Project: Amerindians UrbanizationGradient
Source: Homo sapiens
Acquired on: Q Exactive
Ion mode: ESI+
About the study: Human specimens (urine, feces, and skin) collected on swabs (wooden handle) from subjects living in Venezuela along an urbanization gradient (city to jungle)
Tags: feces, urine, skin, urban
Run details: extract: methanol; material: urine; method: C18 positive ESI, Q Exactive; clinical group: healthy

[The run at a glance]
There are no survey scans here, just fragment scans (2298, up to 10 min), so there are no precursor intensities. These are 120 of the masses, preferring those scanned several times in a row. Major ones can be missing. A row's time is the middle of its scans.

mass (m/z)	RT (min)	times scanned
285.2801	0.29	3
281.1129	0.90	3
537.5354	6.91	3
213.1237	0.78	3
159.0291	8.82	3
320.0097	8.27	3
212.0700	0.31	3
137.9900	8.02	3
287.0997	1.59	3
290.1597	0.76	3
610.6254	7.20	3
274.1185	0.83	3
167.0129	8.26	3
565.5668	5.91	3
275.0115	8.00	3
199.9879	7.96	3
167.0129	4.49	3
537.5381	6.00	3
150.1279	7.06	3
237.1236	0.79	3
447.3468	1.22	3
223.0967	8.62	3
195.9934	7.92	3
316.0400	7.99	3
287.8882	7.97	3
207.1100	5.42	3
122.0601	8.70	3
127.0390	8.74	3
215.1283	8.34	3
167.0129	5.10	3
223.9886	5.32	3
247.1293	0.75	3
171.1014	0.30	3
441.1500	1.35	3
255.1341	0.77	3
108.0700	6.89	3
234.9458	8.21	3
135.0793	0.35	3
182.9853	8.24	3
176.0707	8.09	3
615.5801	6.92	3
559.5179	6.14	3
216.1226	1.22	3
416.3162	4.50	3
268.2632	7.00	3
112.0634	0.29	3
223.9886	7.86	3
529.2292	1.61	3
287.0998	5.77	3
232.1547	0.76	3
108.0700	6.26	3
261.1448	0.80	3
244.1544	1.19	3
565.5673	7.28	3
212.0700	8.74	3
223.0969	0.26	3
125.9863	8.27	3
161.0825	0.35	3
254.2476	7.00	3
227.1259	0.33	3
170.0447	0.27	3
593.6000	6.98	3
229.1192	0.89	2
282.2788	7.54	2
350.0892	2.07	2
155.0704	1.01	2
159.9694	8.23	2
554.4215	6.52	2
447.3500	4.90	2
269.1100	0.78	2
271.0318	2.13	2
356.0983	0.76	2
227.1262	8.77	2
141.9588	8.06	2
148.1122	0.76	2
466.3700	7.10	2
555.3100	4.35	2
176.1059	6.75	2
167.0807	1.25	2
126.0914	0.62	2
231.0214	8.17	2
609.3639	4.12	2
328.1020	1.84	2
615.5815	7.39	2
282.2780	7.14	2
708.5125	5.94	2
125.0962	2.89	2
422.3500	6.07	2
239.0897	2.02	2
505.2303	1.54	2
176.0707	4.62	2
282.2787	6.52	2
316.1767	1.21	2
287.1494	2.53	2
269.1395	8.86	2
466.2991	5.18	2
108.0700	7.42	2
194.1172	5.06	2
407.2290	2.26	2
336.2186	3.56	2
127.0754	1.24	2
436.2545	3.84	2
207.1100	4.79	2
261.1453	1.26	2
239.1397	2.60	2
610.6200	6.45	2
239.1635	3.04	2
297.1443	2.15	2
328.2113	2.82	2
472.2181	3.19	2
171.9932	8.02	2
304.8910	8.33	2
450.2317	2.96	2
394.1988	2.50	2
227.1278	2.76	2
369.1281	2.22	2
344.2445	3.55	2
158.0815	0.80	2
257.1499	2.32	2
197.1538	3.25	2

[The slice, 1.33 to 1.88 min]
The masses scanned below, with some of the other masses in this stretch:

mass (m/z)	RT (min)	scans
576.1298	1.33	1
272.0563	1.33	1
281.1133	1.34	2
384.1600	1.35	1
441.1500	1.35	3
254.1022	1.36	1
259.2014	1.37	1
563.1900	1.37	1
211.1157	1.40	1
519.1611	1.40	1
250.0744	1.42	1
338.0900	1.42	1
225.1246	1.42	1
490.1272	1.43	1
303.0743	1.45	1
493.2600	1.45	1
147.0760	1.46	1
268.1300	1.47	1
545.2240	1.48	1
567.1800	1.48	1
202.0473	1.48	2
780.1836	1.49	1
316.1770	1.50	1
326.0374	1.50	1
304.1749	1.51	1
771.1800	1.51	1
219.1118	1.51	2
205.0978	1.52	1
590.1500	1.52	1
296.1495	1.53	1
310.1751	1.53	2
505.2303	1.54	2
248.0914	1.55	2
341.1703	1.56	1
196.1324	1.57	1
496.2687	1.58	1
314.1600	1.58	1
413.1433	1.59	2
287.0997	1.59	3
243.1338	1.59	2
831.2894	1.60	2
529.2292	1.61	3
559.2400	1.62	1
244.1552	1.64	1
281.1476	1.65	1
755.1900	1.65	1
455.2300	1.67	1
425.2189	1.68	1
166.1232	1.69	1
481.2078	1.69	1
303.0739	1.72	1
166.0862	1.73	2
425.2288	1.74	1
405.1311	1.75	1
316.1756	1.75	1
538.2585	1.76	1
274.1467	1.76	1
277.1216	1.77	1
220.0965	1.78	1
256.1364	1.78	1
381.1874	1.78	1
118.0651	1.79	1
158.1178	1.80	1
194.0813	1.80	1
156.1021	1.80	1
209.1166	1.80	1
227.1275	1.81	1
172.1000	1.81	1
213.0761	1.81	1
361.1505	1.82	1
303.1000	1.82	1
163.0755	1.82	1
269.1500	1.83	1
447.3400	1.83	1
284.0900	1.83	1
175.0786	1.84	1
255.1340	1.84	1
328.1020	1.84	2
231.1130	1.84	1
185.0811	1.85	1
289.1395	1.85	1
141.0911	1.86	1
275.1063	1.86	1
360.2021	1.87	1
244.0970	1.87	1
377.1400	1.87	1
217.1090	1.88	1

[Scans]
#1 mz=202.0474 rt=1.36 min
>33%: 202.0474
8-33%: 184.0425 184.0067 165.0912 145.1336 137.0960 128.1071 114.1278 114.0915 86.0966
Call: Best ion formula, uncertain: C9H9NNaO3+. Another ion of the same compound would help confirm this. Much of the strong signal is not assigned to this ion.

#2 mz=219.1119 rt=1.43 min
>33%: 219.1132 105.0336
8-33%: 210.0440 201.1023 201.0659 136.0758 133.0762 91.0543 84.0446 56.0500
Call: Best ion formula, uncertain: C12H15N2O2+. A better scan would help confirm this. (p = 0.60).
Peak assignments:
m/z 56.0500 C3H6N+
m/z 84.0446 C4H6NO+
m/z 91.0543 C7H7+
m/z 105.0336 C7H5O+
m/z 133.0762 C8H9N2+ (C4H6O2 lost)
m/z 136.0758 C8H10NO+ (C4H5NO lost)
m/z 201.1023 C12H13N2O+ (H2O lost)
m/z 219.1132 C12H15N2O2+ precursor
Chance of each structure for C12H14N2O2 [M+H]+:
N-Acetylserotonin, CC(=O)NCCc1c[nH]c2ccc(O)cc12: 19%
other: 81%

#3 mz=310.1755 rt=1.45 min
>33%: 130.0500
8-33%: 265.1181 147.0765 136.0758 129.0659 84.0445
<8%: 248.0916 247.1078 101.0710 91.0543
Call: Best ion formula, uncertain: C15H24N3O4+. (p = 0.89). Class: Carboxylic acids and derivatives.
Peak assignments:
m/z 84.0445 C4H6NO+
m/z 91.0543 C7H7+
m/z 129.0659 C5H9N2O2+
m/z 130.0500 C5H8NO3+
m/z 136.0758 C8H10NO+
m/z 147.0765 C5H11N2O3+
m/z 247.1078 C13H15N2O3+
m/z 265.1181 C13H17N2O4+ (C2H7N lost)

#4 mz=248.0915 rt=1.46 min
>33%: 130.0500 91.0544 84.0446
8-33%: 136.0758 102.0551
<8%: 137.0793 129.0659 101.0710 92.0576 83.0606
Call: Tentatively N-Phenylacetylglutamic acid, O=C(O)CCC(NC(=O)Cc1ccccc1)C(=O)O or a related isomer (C13H15NO5, [M+H-H2O]+). (p = 0.63).
Peak assignments:
m/z 84.0446 C4H6NO+
m/z 91.0544 C7H7+
m/z 102.0551 C4H8NO2+
m/z 130.0500 C5H8NO3+
m/z 136.0758 C8H10NO+
Chance of each structure for C13H15NO5 [M+H-H2O]+:
N-Phenylacetylglutamic acid, O=C(O)CCC(NC(=O)Cc1ccccc1)C(=O)O: 45%
other: 55%

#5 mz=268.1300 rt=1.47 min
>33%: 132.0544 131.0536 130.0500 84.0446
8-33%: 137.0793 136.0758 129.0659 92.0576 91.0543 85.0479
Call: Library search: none. No confident formula. By mass alone: 136.0758 C8H10NO+, 130.0500 C5H8NO3+, 129.0659 C5H9N2O2+, 91.0543 C7H7+, 84.0446 C4H6NO+.

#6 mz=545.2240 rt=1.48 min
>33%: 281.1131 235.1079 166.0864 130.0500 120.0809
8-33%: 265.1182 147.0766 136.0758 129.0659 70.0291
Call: Best ion formula, uncertain: C26H33N4O9+. (p = 0.59).
Peak assignments:
m/z 70.0291 C3H4NO+
m/z 120.0809 C8H10N+
m/z 129.0659 C5H9N2O2+
m/z 130.0500 C5H8NO3+
m/z 136.0758 C8H10NO+
m/z 147.0766 C5H11N2O3+
m/z 166.0864 C9H12NO2+
m/z 235.1079 C12H15N2O3+
m/z 265.1182 C13H17N2O4+
m/z 281.1131 C13H17N2O5+

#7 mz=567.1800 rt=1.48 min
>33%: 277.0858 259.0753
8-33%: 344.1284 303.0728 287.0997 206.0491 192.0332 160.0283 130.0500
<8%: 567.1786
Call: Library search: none. Candidate ion formulas, none certain: C18H36N2O16P+ 0.22. By mass alone: 130.0500 C5H8NO3+.

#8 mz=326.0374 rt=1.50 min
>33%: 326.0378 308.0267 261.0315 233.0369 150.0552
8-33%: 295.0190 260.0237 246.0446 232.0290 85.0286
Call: Likely Urothion, CSc1c(C(O)CO)sc2nc3nc(N)[nH]c(=O)c3nc12 (C11H11N5O3S2, [M+H]+). (p = 0.77).
Peak assignments:
m/z 85.0286 C4H5O2+
m/z 150.0552 C8H8NO2+
m/z 232.0290 C9H6N5OS+ (C2H6O2S lost)
m/z 233.0369 C9H7N5OS+•
m/z 246.0446 C10H8N5OS+ (CH4O2S lost)
m/z 260.0237 C10H6N5O2S+
m/z 261.0315 C10H7N5O2S+•
m/z 295.0190 C10H9N5O2S2+•
m/z 308.0267 C11H10N5O2S2+ (H2O lost)
m/z 326.0378 C11H12N5O3S2+ precursor
Chance of each structure for C11H11N5O3S2 [M+H]+:
Urothion, CSc1c(C(O)CO)sc2nc3nc(N)[nH]c(=O)c3nc12: 77%
other: 23%

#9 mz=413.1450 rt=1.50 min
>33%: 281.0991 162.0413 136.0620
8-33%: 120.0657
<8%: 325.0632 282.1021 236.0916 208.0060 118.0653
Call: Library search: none. No confident formula. By mass alone: 136.0620 C5H6N5+, 120.0657 C4H10NO3+, 118.0653 C8H8N+.

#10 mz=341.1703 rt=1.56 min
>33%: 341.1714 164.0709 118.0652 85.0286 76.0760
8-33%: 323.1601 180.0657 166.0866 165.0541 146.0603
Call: [M+H]+ of C16H24N2O6; best candidate, uncertain: Miridesap, O=C(O)C1CCCN1C(=O)CCCCC(=O)N1CCCC1C(=O)O. A better scan would help confirm this. (p = 0.57).
Peak assignments:
m/z 76.0760 C3H10NO+
m/z 85.0286 C4H5O2+
m/z 118.0652 C8H8N+
m/z 146.0603 C9H8NO+
m/z 164.0709 C9H10NO2+
m/z 165.0541 C9H9O3+
m/z 166.0866 C9H12NO2+
m/z 180.0657 C9H10NO3+
m/z 323.1601 C16H23N2O5+ (H2O lost)
m/z 341.1714 C16H25N2O6+ precursor
Chance of each structure for C16H24N2O6 [M+H]+:
Miridesap, O=C(O)C1CCCN1C(=O)CCCCC(=O)N1CCCC1C(=O)O: 57%
CC(C)C(C(=O)O)N1C(=O)C=C(CC(N)CCCCC(=O)O)C1=O: 4%
other: 39%

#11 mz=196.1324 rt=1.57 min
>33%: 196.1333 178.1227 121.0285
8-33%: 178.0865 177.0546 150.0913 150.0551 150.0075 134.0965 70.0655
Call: Ion formula C11H18NO2+; adduct and structure open.

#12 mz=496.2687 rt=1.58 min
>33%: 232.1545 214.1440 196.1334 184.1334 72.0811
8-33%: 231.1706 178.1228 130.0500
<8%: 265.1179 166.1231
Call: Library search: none. Candidate ion formulas, none certain: C21H42N3O8S+ 0.21. By mass alone: 166.1231 C10H16NO+, 130.0500 C5H8NO3+, 72.0811 C4H10N+.

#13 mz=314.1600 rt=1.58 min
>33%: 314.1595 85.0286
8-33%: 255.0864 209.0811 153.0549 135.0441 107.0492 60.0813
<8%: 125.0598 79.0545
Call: Likely formula C15H23NO6 ([M+H]+, ion C15H24NO6+). (p = 0.95).
Peak assignments:
m/z 60.0813 C3H10N+
m/z 79.0545 C6H7+
m/z 85.0286 C4H5O2+
m/z 107.0492 C7H7O+
m/z 125.0598 C7H9O2+
m/z 135.0441 C8H7O2+
m/z 153.0549 C8H9O3+
m/z 209.0811 C11H13O4+
m/z 255.0864 C12H15O6+ (C3H9N lost)
m/z 314.1595 C15H24NO6+ precursor

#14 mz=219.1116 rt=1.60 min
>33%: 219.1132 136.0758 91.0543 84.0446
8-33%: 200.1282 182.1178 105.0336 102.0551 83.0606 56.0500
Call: Likely formula C12H14N2O2 ([M+H]+, ion C12H15N2O2+). (p = 0.85).
Peak assignments:
m/z 56.0500 C3H6N+
m/z 83.0606 C4H7N2+
m/z 84.0446 C4H6NO+
m/z 91.0543 C7H7+
m/z 102.0551 C4H8NO2+
m/z 105.0336 C7H5O+
m/z 136.0758 C8H10NO+ (C4H5NO lost)
m/z 219.1132 C12H15N2O2+ precursor

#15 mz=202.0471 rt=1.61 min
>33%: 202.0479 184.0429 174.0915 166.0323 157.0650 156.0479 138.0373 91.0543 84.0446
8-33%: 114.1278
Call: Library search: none. No confident formula. By mass alone: 91.0543 C7H7+, 84.0446 C4H6NO+.

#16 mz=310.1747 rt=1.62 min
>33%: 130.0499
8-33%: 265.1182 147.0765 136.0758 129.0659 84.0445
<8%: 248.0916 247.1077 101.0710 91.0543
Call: Best ion formula, uncertain: C15H24N3O4+. (p = 0.89).
Peak assignments:
m/z 84.0445 C4H6NO+
m/z 91.0543 C7H7+
m/z 129.0659 C5H9N2O2+
m/z 130.0499 C5H8NO3+
m/z 136.0758 C8H10NO+
m/z 147.0765 C5H11N2O3+
m/z 247.1077 C13H15N2O3+
m/z 265.1182 C13H17N2O4+ (C2H7N lost)

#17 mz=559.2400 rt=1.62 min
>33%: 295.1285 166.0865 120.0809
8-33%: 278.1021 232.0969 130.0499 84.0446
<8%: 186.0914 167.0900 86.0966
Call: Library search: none. Candidate ion formulas, none certain: C27H35N4O9+ 0.08. By mass alone: 130.0499 C5H8NO3+, 120.0809 C8H10N+, 86.0966 C5H12N+, 84.0446 C4H6NO+.

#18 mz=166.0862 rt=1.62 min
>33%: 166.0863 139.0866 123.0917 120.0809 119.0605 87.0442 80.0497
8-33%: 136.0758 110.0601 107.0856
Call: Ion formula C9H12NO2+; adduct and structure open. (p = 1.00).
Peak assignments:
m/z 80.0497 C5H6N+ (C4H6O2 lost)
m/z 87.0442 C4H7O2+ (C5H5N lost)
m/z 107.0856 C8H11+ (CHNO2 lost)
m/z 110.0601 C6H8NO+ (C3H4O lost)
m/z 120.0809 C8H10N+ (CH2O2 lost)
m/z 136.0758 C8H10NO+ (CH2O lost)
m/z 166.0863 C9H12NO2+ precursor

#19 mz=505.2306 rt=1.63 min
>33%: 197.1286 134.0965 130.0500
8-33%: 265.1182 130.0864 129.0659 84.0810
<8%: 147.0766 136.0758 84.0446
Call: Best ion formula, uncertain: C24H33N4O8+. A better scan would help confirm this. (p = 0.77).
Peak assignments:
m/z 84.0446 C4H6NO+
m/z 84.0810 C5H10N+
m/z 129.0659 C5H9N2O2+
m/z 130.0500 C5H8NO3+
m/z 130.0864 C6H12NO2+
m/z 134.0965 C9H12N+
m/z 136.0758 C8H10NO+
m/z 147.0766 C5H11N2O3+
m/z 197.1286 C10H17N2O2+
m/z 265.1182 C13H17N2O4+

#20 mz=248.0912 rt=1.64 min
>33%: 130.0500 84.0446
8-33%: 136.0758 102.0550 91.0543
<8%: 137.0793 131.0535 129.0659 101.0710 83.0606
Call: Tentatively N-Phenylacetylglutamic acid, O=C(O)CCC(NC(=O)Cc1ccccc1)C(=O)O or a related isomer (C13H15NO5, [M+H-H2O]+). (p = 0.63).
Peak assignments:
m/z 84.0446 C4H6NO+
m/z 91.0543 C7H7+
m/z 102.0550 C4H8NO2+
m/z 130.0500 C5H8NO3+
m/z 136.0758 C8H10NO+
Chance of each structure for C13H15NO5 [M+H-H2O]+:
N-Phenylacetylglutamic acid, O=C(O)CCC(NC(=O)Cc1ccccc1)C(=O)O: 45%
other: 55%

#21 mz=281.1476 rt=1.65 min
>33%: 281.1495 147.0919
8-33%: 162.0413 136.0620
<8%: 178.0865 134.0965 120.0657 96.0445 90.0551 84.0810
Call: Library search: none. No confident formula. By mass alone: 136.0620 C5H6N5+, 120.0657 C4H10NO3+, 96.0445 C5H6NO+, 90.0551 C3H8NO2+.

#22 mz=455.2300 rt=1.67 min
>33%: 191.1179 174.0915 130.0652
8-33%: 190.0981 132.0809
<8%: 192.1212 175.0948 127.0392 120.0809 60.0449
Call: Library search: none. Candidate ion formulas, none certain: C24H31N4O5+ 0.12. By mass alone: 132.0809 C9H10N+, 130.0652 C9H8N+, 120.0809 C8H10N+, 60.0449 C2H6NO+.

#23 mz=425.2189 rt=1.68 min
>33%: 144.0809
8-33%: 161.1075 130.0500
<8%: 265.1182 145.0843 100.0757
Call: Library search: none. Candidate ion formulas, none certain: C23H29N4O4+ 0.63. Top candidate: [M+H]+ of C23H28N4O4. Under C23H29N4O4+: assigned product ions: 161.1075 C10H13N2+, 144.0809 C10H10N+, 130.0500 C5H8NO3+.

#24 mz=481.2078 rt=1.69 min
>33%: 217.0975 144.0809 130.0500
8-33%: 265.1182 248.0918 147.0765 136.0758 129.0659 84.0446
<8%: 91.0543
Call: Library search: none. Candidate ion formulas, none certain: C25H29N4O6+ 0.12. By mass alone: 147.0765 C5H11N2O3+, 144.0809 C10H10N+, 136.0758 C8H10NO+, 130.0500 C5H8NO3+, 129.0659 C5H9N2O2+, 91.0543 C7H7+, 84.0446 C4H6NO+.

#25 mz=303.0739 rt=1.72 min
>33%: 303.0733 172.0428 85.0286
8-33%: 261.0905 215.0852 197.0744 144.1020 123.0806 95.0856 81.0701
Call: Likely Phenylacetylglutamine, NC(=O)CCC(NC(=O)Cc1ccccc1)C(=O)O (C13H16N2O4, [M+K]+). Another ion of the same compound would help confirm this. (p = 0.86).
Peak assignments:
m/z 81.0701 C6H9+
m/z 85.0286 C4H5O2+
m/z 95.0856 C7H11+
m/z 123.0806 C8H11O+
m/z 144.1020 C7H14NO2+
m/z 303.0733 C13H16KN2O4+ precursor

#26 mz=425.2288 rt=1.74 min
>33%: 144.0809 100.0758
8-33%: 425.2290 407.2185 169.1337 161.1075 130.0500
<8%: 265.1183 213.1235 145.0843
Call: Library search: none. Candidate ion formulas, none certain: C21H33N2O7+ 0.84. Top candidate: [M+H]+ of C21H32N2O7. Under C21H33N2O7+: assigned product ions: 407.2185 C21H31N2O6+, 169.1337 C9H17N2O+, 161.1075 C10H13N2+, 144.0809 C10H10N+, 130.0500 C5H8NO3+, 100.0758 C5H10NO+.

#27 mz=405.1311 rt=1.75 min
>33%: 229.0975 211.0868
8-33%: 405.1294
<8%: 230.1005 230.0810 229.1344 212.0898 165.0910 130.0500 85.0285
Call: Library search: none. Candidate ion formulas, none certain: C19H21N2O8+ 0.16.

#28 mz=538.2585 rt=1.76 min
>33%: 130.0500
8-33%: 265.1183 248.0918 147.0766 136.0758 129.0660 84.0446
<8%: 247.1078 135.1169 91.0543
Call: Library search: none. Candidate ion formulas, none certain: C26H40N3O7S+ 0.15. By mass alone: 147.0766 C5H11N2O3+, 136.0758 C8H10NO+, 130.0500 C5H8NO3+, 129.0660 C5H9N2O2+, 91.0543 C7H7+, 84.0446 C4H6NO+.

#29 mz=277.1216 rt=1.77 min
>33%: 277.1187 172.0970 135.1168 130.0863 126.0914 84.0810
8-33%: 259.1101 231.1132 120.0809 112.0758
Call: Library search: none. Candidate ion formulas, none certain: C11H21N2O4S+ 0.89. Top candidate: [M+H]+ of C11H20N2O4S. Under C11H21N2O4S+: fragment formulas: 259.1101 C11H19N2O3S+, 172.0970 C8H14NO3+, 135.1168 C10H15+, 130.0863 C6H12NO2+, 126.0914 C7H12NO+, 120.0809 C8H10N+, 112.0758 C6H10NO+, 84.0810 C5H10N+. Mass differences fit H2O to 259.1101.

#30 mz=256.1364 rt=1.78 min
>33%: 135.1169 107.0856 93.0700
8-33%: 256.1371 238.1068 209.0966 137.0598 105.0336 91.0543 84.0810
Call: Best ion formula, uncertain: C13H22NO2S+. (p = 0.78).
Peak assignments:
m/z 84.0810 C5H10N+
m/z 91.0543 C7H7+
m/z 93.0700 C7H9+
m/z 105.0336 C7H5O+
m/z 107.0856 C8H11+
m/z 135.1169 C10H15+
m/z 137.0598 C8H9O2+
m/z 256.1371 C13H22NO2S+ precursor

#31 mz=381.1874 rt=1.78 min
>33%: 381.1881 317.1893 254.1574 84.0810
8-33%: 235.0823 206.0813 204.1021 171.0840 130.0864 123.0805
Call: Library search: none. Candidate ion formulas, none certain: C16H33N2O4S2+ 0.34. By mass alone: 130.0864 C6H12NO2+, 84.0810 C5H10N+.

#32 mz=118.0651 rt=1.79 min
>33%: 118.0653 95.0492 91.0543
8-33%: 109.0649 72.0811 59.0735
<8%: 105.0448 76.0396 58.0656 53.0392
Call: Ion formula C8H8N+; adduct and structure open.

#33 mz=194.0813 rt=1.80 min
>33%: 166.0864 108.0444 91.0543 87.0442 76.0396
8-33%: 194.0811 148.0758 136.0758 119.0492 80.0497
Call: Likely formula C10H11NO3 ([M+H]+, ion C10H12NO3+). A better scan would help confirm this. (p = 0.78).
Peak assignments:
m/z 76.0396 C2H6NO2+
m/z 80.0497 C5H6N+
m/z 87.0442 C4H7O2+
m/z 91.0543 C7H7+
m/z 108.0444 C6H6NO+ (C4H6O2 lost)
m/z 119.0492 C8H7O+ (C2H5NO2 lost)
m/z 136.0758 C8H10NO+ (C2H2O2 lost)
m/z 148.0758 C9H10NO+ (CH2O2 lost)
m/z 166.0864 C9H12NO2+ (CO lost)
m/z 194.0811 C10H12NO3+ precursor
Chance of each structure for C10H11NO3 [M+H]+:
Phenylacetylglycine, O=C(O)CNC(=O)Cc1ccccc1: 25%
other: 75%

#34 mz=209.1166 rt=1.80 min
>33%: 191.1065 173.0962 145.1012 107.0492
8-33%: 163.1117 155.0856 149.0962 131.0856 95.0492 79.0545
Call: Level 3: related to the [M+H]+ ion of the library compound, CCC=Cc1oc(O)c2c1CCC=C2, with +H2O (+18.0106 Da). (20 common, 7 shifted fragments) That gives C12H17O3+. The formula is firmer than the structure.
Peak assignments:
m/z 79.0545 C6H7+
m/z 95.0492 C6H7O+
m/z 107.0492 C7H7O+
m/z 131.0856 C10H11+ (C2H6O3 lost)
m/z 145.1012 C11H13+ (CH2O2 + H2O lost)
m/z 149.0962 C10H13O+ (C2H4O2 lost)
m/z 155.0856 C12H11+ (3 H2O lost)
m/z 163.1117 C11H15O+ (CH2O2 lost)
m/z 173.0962 C12H13O+ (2 H2O lost)
m/z 191.1065 C12H15O2+ (H2O lost)

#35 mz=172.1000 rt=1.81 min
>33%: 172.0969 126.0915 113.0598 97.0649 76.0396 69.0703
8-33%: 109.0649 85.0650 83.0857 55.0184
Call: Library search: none. No confident formula.

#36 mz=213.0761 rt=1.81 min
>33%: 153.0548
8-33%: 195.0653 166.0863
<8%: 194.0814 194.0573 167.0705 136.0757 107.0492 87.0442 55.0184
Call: Likely formula C10H12O5 ([M+H]+, ion C10H13O5+). (p = 0.96).
Peak assignments:
m/z 55.0184 C3H3O+
m/z 87.0442 C4H7O2+
m/z 107.0492 C7H7O+
m/z 153.0548 C8H9O3+ (C2H4O2 lost)
m/z 167.0705 C9H11O3+ (CH2O2 lost)
m/z 195.0653 C10H11O4+ (H2O lost)

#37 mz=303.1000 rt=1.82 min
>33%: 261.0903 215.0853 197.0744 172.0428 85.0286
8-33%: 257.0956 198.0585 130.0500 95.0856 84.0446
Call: Likely formula C12H18N2O5S ([M+H]+, ion C12H19N2O5S+). (p = 0.88).
Peak assignments:
m/z 84.0446 C4H6NO+
m/z 85.0286 C4H5O2+
m/z 95.0856 C7H11+
m/z 130.0500 C5H8NO3+
m/z 172.0428 C7H10NO2S+
m/z 197.0744 C9H13N2OS+
m/z 198.0585 C9H12NO2S+
m/z 215.0853 C9H15N2O2S+ (C3H4O3 lost)
m/z 257.0956 C11H17N2O3S+ (CH2O2 lost)
m/z 261.0903 C10H17N2O4S+ (C2H2O lost)

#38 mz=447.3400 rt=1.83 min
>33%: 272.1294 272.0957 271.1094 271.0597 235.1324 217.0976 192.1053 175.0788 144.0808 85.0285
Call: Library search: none. No confident formula. By mass alone: 144.0808 C10H10N+, 85.0285 C4H5O2+.

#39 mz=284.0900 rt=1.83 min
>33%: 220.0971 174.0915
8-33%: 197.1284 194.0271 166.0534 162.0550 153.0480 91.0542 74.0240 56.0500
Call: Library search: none. No confident formula. By mass alone: 91.0542 C7H7+, 74.0240 C2H4NO2+, 56.0500 C3H6N+.

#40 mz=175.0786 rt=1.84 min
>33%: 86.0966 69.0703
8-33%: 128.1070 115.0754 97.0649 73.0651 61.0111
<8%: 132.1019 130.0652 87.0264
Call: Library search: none. No confident formula. By mass alone: 97.0649 C6H9O+, 73.0651 C4H9O+, 69.0703 C5H9+.

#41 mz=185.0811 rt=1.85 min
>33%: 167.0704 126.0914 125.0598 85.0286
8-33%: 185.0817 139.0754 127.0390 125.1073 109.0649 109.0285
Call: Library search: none. No confident formula. Mass differences fit H2O to 167.0704, CH2O2 to 139.0754, C2H4O2 to 125.0598. By mass alone: 125.0598 C7H9O2+, 109.0649 C7H9O+, 109.0285 C6H5O2+, 85.0286 C4H5O2+.

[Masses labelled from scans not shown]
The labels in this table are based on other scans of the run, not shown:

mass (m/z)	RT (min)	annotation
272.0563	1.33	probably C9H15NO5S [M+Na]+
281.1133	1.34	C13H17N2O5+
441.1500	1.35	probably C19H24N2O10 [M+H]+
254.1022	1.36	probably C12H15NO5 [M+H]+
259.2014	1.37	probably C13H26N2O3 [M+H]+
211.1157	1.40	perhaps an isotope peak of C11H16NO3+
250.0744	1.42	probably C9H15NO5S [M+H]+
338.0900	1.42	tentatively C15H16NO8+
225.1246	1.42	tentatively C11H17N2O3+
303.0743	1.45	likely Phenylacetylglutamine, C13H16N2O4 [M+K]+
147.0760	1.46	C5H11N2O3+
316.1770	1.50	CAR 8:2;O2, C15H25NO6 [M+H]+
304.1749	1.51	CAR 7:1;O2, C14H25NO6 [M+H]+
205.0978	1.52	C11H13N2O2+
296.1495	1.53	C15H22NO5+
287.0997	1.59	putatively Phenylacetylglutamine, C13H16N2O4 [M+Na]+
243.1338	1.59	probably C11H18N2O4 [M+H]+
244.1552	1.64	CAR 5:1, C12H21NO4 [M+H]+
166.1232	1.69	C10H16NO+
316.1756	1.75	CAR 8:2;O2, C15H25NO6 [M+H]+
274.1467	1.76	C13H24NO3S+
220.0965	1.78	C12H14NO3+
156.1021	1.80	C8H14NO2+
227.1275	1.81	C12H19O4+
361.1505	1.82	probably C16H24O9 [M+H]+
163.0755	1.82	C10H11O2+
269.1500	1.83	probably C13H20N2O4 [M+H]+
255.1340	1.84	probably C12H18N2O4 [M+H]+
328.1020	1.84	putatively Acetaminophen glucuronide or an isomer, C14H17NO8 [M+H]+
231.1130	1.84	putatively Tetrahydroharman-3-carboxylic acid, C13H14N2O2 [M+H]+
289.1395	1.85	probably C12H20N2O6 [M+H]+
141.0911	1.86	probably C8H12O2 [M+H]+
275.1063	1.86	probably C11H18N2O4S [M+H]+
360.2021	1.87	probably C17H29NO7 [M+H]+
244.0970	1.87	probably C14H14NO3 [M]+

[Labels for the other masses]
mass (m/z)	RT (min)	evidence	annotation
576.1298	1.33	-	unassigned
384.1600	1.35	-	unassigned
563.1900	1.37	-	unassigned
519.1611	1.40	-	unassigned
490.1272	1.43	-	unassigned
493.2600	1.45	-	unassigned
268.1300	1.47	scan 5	unassigned
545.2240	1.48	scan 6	tentatively C26H33N4O9+
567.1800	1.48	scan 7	unassigned
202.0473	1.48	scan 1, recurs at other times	tentatively C9H9NNaO3+ (the spectrum may be mixed) (perhaps background, or a peak's tail)
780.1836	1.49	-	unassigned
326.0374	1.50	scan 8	likely Urothion, C11H11N5O3S2 [M+H]+
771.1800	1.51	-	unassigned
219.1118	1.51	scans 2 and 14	probably C12H14N2O2 [M+H]+
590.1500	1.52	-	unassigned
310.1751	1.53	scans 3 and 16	tentatively C15H24N3O4+
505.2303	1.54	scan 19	tentatively C24H33N4O8+
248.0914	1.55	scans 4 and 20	tentatively N-Phenylacetylglutamic acid or an isomer, C13H15NO5 [M+H-H2O]+
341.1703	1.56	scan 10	tentatively Miridesap, C16H24N2O6 [M+H]+
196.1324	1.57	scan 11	probably C11H18NO2+
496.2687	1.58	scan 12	unassigned
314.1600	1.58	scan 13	probably C15H23NO6 [M+H]+
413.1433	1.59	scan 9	unassigned
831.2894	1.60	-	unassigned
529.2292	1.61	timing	probably [2M+H]+ of the molecule that gives 287.0997 (putatively Phenylacetylglutamine)
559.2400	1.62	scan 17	unassigned
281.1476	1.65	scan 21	unassigned
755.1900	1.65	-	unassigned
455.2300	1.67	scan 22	unassigned
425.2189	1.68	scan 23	unassigned
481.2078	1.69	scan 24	unassigned
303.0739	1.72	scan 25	likely Phenylacetylglutamine, C13H16N2O4 [M+K]+
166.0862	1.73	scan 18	C9H12NO2+
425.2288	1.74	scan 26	unassigned
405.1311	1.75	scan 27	unassigned
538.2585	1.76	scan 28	unassigned
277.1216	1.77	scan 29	unassigned
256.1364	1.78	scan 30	tentatively C13H22NO2S+
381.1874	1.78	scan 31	unassigned
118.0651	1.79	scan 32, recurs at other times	probably C8H8N+ (perhaps background, or a peak's tail)
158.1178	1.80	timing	probably [M+NH4]+ of the molecule that gives 141.0911 (C8H12O2)
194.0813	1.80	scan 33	probably C10H11NO3 [M+H]+
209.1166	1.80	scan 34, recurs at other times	C12H17O3+ (perhaps background, or a peak's tail)
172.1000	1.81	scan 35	unassigned
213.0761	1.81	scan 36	probably C10H12O5 [M+H]+
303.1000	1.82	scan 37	probably C12H18N2O5S [M+H]+
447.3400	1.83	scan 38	unassigned
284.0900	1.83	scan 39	unassigned
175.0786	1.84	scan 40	unassigned
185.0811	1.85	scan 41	unassigned
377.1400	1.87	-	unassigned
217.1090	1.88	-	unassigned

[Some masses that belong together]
- At 1.59 min, 2 masses probably come from one molecule, putatively Phenylacetylglutamine (C13H16N2O4): 287.0997 [M+Na]+ and 529.2292 [2M+H]+.
- At 1.86 min, 2 masses probably come from one molecule, C8H12O2: 141.0911 [M+H]+ and 158.1178 [M+NH4]+.